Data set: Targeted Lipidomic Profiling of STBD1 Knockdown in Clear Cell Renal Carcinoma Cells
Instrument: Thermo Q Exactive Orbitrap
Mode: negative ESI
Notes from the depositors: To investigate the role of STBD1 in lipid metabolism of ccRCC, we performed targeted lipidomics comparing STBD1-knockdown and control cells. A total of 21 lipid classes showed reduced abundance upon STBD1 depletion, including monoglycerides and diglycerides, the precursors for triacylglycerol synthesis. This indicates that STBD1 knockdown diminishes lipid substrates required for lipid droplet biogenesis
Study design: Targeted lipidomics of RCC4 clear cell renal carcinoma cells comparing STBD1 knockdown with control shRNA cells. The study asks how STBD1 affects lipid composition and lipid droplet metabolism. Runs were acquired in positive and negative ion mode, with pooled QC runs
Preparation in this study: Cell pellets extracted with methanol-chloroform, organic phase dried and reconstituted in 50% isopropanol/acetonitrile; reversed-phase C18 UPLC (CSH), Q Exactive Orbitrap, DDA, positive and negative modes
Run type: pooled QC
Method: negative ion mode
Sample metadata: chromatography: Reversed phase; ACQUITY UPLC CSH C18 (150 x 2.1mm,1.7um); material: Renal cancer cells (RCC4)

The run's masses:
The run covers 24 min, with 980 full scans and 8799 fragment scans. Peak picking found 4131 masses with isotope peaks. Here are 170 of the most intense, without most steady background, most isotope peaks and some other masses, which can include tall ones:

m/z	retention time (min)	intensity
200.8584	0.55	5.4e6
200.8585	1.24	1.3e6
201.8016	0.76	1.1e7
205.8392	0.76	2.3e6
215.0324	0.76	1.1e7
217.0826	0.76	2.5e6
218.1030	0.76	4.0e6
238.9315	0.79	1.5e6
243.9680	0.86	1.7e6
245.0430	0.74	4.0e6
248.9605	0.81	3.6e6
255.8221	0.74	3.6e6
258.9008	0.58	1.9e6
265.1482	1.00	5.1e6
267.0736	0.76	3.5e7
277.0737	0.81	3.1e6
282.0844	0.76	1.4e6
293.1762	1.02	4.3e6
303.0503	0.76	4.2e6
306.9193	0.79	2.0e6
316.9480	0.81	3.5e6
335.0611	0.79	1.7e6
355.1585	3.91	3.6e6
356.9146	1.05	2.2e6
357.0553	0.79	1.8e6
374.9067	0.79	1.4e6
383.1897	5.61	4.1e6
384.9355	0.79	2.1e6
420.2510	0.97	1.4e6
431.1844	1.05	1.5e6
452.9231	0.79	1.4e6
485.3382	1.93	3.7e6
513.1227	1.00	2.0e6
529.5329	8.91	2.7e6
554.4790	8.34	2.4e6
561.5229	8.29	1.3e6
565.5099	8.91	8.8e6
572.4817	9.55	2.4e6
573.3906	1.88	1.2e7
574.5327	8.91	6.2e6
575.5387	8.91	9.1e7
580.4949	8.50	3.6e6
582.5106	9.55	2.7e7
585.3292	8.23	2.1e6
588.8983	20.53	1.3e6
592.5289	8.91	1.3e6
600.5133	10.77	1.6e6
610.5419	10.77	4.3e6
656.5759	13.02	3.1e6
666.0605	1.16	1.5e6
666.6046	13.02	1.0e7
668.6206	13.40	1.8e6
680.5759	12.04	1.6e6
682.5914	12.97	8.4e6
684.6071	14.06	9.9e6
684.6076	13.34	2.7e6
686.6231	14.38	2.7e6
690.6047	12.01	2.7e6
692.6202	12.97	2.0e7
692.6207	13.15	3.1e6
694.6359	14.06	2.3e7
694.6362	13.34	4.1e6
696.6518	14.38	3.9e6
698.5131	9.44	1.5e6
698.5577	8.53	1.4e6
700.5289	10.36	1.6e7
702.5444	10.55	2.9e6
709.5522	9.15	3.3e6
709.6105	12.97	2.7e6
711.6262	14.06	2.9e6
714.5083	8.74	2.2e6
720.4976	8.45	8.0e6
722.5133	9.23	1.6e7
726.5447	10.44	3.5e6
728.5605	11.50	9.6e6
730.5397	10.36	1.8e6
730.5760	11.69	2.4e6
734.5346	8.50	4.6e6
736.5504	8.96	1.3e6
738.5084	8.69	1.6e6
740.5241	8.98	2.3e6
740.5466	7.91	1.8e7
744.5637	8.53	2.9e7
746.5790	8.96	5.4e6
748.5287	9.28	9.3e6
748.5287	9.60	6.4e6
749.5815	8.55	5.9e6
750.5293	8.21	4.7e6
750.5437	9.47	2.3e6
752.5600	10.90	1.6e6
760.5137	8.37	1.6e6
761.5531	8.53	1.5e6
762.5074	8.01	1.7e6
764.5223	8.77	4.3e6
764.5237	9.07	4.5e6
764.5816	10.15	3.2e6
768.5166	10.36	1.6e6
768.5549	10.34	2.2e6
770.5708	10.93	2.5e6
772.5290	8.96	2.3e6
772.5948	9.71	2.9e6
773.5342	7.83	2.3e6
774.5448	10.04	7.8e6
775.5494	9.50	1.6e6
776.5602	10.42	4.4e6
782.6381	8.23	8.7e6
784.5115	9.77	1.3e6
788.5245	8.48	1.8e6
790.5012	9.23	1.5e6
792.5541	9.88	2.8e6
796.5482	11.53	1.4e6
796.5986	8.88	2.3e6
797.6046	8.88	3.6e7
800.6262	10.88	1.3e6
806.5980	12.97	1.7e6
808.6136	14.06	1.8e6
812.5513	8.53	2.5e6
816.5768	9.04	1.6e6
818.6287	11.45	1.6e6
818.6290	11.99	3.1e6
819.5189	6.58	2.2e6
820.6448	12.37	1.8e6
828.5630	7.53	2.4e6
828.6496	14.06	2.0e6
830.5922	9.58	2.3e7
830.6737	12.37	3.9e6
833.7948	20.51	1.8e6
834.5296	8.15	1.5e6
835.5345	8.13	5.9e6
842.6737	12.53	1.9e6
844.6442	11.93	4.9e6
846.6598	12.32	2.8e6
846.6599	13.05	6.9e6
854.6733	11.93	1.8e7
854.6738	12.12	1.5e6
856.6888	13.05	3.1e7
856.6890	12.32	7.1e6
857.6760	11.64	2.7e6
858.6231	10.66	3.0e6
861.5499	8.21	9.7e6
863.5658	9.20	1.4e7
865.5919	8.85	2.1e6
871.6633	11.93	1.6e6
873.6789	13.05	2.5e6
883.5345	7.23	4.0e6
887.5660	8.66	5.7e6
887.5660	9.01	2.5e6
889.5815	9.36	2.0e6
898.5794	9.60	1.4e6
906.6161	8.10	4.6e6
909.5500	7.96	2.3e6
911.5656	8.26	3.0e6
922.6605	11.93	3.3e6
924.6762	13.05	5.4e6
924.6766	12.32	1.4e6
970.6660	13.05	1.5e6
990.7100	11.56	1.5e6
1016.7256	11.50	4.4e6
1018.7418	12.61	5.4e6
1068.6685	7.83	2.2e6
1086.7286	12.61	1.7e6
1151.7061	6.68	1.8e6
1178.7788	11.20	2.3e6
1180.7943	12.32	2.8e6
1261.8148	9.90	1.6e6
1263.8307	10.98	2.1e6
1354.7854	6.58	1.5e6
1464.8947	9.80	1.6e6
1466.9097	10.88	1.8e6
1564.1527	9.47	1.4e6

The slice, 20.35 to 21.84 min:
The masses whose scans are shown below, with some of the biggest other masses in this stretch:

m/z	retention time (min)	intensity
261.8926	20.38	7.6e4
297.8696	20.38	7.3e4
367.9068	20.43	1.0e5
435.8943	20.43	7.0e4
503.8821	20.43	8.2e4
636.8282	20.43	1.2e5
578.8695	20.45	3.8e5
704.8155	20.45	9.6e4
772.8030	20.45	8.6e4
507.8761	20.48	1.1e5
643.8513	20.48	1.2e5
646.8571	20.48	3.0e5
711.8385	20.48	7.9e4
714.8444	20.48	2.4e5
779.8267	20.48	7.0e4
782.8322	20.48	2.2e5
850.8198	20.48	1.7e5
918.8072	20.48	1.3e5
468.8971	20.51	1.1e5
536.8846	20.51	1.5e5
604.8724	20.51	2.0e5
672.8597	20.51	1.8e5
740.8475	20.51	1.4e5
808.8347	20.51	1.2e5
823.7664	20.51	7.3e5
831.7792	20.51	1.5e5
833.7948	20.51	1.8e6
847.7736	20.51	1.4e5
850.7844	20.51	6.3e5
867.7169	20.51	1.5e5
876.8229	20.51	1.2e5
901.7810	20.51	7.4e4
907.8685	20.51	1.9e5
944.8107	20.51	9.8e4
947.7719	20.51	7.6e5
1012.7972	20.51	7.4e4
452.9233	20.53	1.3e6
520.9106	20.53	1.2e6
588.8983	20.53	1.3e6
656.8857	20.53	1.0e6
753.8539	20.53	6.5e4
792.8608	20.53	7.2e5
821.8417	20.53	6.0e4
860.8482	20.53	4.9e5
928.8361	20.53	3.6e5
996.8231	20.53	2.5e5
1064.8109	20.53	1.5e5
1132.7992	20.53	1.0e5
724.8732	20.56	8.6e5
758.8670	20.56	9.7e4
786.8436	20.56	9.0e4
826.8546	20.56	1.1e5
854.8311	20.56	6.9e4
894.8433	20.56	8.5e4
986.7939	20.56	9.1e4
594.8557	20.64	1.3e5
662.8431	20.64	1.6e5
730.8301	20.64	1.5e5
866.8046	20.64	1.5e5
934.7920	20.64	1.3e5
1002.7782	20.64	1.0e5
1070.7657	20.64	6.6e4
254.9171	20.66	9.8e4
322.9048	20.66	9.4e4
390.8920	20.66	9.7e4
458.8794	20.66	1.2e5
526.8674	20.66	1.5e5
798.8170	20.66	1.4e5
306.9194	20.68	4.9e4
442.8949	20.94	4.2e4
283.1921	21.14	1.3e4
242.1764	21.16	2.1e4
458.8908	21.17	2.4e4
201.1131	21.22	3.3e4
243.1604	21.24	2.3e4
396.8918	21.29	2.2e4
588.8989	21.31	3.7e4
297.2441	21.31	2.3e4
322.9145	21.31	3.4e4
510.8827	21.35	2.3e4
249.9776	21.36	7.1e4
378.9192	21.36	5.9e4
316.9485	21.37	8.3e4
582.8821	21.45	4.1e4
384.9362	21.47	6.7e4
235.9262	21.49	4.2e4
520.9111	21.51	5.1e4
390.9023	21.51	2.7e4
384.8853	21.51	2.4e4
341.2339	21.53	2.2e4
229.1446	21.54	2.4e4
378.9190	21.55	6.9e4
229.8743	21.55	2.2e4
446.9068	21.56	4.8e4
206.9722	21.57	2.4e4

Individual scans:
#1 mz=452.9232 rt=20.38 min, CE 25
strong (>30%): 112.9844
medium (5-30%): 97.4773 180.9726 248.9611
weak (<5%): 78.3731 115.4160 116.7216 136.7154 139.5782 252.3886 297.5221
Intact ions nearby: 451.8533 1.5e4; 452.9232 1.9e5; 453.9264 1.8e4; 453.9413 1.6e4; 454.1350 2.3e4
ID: Reads as inorganic or metal-containing ion.

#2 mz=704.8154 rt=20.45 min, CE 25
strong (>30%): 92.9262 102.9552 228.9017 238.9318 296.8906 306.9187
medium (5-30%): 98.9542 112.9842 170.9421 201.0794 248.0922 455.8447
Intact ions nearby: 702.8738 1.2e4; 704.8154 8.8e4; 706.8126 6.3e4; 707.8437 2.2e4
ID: Likely salt cluster ion: C9H9O18Cl2Na10-.

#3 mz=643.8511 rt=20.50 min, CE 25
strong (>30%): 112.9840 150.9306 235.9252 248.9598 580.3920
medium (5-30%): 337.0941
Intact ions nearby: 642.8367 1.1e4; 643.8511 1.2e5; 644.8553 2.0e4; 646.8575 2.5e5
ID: Reads as inorganic or metal-containing ion.

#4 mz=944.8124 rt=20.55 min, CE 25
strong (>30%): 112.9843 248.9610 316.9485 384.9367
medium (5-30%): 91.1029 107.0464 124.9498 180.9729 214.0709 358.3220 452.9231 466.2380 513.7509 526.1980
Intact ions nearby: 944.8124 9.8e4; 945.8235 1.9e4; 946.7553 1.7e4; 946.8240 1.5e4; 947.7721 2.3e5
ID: Likely salt cluster ion: C14H10O24F6Na10K-.

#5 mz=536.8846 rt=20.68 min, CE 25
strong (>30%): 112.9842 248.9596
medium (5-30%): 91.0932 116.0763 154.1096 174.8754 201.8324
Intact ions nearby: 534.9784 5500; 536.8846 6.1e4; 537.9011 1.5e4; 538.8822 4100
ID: Reads as inorganic or metal-containing ion.

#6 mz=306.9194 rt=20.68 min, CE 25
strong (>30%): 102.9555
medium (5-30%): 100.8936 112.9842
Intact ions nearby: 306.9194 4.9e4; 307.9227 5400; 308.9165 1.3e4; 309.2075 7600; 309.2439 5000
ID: Likely salt cluster ion: C4H4O8ClNa4-. A better scan would help confirm this.

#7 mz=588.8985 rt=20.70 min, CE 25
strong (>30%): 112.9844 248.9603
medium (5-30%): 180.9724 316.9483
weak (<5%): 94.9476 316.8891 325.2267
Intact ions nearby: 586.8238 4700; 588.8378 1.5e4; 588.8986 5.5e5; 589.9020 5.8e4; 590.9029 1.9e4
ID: Reads as inorganic or metal-containing ion.

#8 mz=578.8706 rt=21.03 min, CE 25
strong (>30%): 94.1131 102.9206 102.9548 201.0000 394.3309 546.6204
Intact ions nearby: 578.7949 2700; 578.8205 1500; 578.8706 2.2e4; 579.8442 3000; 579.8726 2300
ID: Reads as inorganic or metal-containing ion. A better scan would help confirm this.

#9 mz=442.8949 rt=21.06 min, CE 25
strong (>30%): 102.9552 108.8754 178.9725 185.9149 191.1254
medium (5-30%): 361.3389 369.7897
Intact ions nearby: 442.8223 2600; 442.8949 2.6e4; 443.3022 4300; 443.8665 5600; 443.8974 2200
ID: Reads as inorganic or metal-containing ion.

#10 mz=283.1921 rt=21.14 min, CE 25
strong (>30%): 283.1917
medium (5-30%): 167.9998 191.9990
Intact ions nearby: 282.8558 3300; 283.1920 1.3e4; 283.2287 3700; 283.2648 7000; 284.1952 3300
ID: Best ion formula, uncertain: C16H27O4-. A better scan would help confirm this. The spectrum may be mixed.

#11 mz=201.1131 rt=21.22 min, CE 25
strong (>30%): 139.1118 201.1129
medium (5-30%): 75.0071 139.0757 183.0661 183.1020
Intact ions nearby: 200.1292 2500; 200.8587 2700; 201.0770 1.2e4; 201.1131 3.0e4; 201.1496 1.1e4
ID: Ion C10H17O4-, likely [M-H]- of C10H18O4; structure open. A better scan would help confirm this.
Candidates for C10H18O4 [M-H]-, with the chance of each: Sebacic acid, O=C(O)CCCCCCCCC(=O)O 0.36; not listed 0.64
Assigned peaks: 139.0757 C8H11O2- (C2H6O2 lost); 139.1118 C9H15O- (CH2O3 lost); 183.1020 C10H15O3- (H2O lost); 201.1129 precursor

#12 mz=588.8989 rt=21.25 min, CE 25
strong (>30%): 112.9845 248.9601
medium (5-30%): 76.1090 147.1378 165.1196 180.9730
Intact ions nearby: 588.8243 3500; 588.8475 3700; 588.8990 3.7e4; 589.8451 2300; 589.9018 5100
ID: Reads as inorganic or metal-containing ion.

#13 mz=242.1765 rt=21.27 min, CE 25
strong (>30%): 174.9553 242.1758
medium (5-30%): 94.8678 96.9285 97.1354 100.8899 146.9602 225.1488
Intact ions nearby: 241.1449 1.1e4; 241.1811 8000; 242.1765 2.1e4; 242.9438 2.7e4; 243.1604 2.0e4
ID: Best ion formula, uncertain: C13H24NO3-. A better scan would help confirm this. Some main peaks are unassigned, so the spectrum may be mixed.

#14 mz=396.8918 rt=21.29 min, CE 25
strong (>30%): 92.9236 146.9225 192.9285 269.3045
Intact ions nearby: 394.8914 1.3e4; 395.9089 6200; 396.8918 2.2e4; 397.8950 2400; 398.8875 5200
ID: Reads as inorganic or metal-containing ion.

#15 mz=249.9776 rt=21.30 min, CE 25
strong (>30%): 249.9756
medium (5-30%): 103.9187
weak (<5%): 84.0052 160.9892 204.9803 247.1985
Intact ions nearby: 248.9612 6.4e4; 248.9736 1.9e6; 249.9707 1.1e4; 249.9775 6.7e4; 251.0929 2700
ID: Reads as inorganic or metal-containing ion. A better scan would help confirm this.

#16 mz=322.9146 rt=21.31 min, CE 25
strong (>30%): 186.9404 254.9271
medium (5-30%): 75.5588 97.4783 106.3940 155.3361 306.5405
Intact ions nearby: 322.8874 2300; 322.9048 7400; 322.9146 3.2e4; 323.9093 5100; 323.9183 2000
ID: Likely salt cluster ion: C2H6O7F3Na2K2-.

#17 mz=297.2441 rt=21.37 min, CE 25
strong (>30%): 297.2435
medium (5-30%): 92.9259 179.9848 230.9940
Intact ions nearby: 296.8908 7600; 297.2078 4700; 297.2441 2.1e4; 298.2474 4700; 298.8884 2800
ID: Best ion formula, uncertain: C18H33O3-. Possibly formed in the source.

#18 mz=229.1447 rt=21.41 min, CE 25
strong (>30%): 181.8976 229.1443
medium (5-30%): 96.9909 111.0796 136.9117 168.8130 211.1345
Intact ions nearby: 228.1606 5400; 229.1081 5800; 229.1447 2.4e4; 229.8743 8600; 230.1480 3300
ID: The ion is C12H21O4-.

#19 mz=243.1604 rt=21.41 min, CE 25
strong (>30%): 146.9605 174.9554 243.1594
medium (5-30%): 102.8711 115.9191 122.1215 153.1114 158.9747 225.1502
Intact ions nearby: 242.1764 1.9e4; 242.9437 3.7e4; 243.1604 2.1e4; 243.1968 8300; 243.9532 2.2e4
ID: Best ion formula, uncertain: C13H23O4-. Some main peaks are unassigned, so the spectrum may be mixed. The spectrum may be mixed.

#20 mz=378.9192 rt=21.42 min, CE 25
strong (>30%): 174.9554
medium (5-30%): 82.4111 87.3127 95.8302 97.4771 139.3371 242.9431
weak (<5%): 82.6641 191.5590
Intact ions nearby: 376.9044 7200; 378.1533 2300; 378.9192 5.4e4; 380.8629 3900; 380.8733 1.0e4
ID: Reads as inorganic or metal-containing ion.

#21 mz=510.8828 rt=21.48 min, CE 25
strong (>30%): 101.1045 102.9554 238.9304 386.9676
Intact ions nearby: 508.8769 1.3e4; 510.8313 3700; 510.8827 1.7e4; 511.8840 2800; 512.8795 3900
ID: Reads as inorganic or metal-containing ion.

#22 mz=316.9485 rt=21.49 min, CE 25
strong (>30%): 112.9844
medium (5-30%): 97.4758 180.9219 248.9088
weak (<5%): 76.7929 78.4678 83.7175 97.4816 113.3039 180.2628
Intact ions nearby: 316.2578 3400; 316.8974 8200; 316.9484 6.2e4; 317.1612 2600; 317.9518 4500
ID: Reads as inorganic or metal-containing ion.

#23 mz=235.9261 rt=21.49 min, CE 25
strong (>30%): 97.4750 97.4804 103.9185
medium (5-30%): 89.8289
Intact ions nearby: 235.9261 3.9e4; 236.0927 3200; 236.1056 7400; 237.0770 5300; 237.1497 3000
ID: Reads as inorganic or metal-containing ion. A better scan would help confirm this.

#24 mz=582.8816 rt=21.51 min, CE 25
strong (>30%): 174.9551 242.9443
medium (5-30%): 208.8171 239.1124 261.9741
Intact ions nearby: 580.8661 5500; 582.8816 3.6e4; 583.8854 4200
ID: Reads as inorganic or metal-containing ion.

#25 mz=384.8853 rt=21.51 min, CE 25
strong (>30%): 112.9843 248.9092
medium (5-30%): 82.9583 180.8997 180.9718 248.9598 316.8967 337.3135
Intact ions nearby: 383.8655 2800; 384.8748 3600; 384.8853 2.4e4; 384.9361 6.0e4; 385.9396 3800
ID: Reads as inorganic or metal-containing ion. The spectrum may be mixed.

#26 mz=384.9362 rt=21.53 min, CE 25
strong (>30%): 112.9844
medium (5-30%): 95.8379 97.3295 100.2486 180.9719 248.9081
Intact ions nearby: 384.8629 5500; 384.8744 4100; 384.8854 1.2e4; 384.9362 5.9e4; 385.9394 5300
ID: Likely salt cluster ion: C6O6F9Na2-.

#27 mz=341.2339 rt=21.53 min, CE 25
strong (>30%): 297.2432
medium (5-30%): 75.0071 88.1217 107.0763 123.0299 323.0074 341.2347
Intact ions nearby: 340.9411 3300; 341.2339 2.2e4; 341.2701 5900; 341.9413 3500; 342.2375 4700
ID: Best ion formula, uncertain: C19H33O5-. A better scan would help confirm this.
Assigned peaks: 123.0299 C3H7O5-; 297.2432 C18H33O3- (CO2 lost); 341.2347 precursor

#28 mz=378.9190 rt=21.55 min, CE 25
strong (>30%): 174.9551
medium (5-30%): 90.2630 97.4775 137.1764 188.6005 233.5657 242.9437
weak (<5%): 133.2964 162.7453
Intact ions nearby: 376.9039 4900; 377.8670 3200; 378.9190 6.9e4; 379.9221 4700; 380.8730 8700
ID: Reads as inorganic or metal-containing ion. A better scan would help confirm this.

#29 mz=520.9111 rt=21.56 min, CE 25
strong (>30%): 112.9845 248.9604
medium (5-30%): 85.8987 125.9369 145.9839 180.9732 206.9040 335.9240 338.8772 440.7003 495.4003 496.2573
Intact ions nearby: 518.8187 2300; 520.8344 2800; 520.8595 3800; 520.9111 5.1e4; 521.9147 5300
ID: Reads as inorganic or metal-containing ion.

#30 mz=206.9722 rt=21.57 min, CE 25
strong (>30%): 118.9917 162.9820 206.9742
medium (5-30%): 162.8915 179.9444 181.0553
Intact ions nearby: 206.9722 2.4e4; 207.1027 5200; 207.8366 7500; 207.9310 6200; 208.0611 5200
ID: Reads as inorganic or metal-containing ion.

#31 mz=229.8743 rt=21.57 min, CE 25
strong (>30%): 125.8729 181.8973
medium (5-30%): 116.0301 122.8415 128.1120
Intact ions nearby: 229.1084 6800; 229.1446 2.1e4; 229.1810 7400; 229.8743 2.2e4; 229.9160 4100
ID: Reads as inorganic or metal-containing ion.

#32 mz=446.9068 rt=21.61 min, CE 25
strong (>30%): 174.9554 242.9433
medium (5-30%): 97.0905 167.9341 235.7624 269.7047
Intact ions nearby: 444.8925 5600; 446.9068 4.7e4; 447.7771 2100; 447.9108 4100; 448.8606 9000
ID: Reads as inorganic or metal-containing ion.

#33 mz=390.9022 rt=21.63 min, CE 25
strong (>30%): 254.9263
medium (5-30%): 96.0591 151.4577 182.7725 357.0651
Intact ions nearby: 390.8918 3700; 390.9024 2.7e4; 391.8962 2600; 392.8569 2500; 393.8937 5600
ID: Likely salt cluster ion: C2H7N2O13Na2K2-. A better scan would help confirm this.

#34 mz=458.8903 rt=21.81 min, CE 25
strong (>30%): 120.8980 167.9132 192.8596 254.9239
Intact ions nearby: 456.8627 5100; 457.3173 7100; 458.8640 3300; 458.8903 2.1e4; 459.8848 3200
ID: Reads as inorganic or metal-containing ion.

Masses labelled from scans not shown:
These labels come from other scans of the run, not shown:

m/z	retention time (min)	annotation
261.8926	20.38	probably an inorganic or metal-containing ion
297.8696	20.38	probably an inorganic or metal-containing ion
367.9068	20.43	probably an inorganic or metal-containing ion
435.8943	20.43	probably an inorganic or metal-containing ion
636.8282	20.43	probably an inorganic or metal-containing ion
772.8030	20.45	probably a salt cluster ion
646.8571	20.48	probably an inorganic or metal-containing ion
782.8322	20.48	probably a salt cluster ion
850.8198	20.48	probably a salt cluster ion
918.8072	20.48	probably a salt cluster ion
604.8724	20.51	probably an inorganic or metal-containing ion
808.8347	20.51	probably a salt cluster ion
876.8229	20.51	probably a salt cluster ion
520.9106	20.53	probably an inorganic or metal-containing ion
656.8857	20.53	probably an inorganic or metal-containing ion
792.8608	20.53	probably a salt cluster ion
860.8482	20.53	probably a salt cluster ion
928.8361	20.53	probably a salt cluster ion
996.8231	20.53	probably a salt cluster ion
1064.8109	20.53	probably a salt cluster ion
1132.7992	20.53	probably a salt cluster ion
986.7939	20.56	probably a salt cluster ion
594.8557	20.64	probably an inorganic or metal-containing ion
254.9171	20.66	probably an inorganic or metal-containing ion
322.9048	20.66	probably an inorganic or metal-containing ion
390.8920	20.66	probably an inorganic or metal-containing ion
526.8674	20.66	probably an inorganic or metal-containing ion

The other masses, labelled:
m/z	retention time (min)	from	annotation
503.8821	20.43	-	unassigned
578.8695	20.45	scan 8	probably an inorganic or metal-containing ion
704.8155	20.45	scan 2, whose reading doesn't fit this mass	unassigned
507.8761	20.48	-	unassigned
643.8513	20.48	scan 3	probably an inorganic or metal-containing ion
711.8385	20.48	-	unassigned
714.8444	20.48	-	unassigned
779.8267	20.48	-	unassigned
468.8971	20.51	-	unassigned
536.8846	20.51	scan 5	probably an inorganic or metal-containing ion
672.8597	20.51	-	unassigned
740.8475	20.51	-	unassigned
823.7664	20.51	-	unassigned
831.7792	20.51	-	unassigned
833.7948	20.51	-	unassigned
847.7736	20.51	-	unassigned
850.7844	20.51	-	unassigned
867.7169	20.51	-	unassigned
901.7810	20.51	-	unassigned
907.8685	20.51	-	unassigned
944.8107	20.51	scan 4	probably a salt cluster ion
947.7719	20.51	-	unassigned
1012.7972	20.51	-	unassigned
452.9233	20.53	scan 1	probably an inorganic or metal-containing ion
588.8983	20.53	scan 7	probably an inorganic or metal-containing ion
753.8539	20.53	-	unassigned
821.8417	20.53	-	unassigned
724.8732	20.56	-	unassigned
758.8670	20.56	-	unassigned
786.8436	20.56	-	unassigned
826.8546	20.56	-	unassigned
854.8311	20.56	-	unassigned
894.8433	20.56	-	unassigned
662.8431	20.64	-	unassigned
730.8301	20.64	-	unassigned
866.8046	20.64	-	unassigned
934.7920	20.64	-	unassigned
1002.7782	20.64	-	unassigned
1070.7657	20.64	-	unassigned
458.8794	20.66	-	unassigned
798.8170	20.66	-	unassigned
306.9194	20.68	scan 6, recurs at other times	probably a salt cluster ion (perhaps background, or a peak's tail)
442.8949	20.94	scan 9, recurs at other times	probably an inorganic or metal-containing ion (perhaps background, or a peak's tail)
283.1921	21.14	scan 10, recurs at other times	tentatively C16H27O4- (the spectrum may be mixed) (perhaps background, or a peak's tail)
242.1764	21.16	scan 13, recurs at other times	tentatively C13H24NO3- (the spectrum may be mixed) (perhaps background, or a peak's tail)
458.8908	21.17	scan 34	probably an inorganic or metal-containing ion
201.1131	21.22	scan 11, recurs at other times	probably C10H18O4 [M-H]- (perhaps background, or a peak's tail)
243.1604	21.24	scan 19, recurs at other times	tentatively C13H23O4- (the spectrum may be mixed) (perhaps background, or a peak's tail)
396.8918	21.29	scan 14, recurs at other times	probably an inorganic or metal-containing ion (perhaps background, or a peak's tail)
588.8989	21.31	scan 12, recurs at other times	probably an inorganic or metal-containing ion (perhaps background, or a peak's tail)
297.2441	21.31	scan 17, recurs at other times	tentatively C18H33O3- (perhaps background, or a peak's tail)
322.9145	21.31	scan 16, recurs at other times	probably a salt cluster ion (perhaps background, or a peak's tail)
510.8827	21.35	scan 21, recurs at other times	probably an inorganic or metal-containing ion (perhaps background, or a peak's tail)
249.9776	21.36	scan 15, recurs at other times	probably an inorganic or metal-containing ion (perhaps background, or a peak's tail)
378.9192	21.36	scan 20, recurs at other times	probably an inorganic or metal-containing ion (perhaps background, or a peak's tail)
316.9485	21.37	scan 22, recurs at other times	probably an inorganic or metal-containing ion (perhaps background, or a peak's tail)
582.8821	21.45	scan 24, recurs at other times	probably an inorganic or metal-containing ion (perhaps background, or a peak's tail)
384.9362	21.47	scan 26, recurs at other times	probably a salt cluster ion (perhaps background, or a peak's tail)
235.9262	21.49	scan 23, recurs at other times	probably an inorganic or metal-containing ion (perhaps background, or a peak's tail)
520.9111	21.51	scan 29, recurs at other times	probably an inorganic or metal-containing ion (perhaps background, or a peak's tail)
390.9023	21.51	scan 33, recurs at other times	probably a salt cluster ion (perhaps background, or a peak's tail)
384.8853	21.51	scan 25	probably an inorganic or metal-containing ion
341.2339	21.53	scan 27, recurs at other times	tentatively C19H33O5- (perhaps background, or a peak's tail)
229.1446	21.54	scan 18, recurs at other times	probably C12H21O4- (perhaps background, or a peak's tail)
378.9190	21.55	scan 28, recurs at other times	probably an inorganic or metal-containing ion (perhaps background, or a peak's tail)
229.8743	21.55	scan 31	probably an inorganic or metal-containing ion
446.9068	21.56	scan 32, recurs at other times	probably an inorganic or metal-containing ion (perhaps background, or a peak's tail)
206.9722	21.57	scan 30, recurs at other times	probably an inorganic or metal-containing ion (perhaps background, or a peak's tail)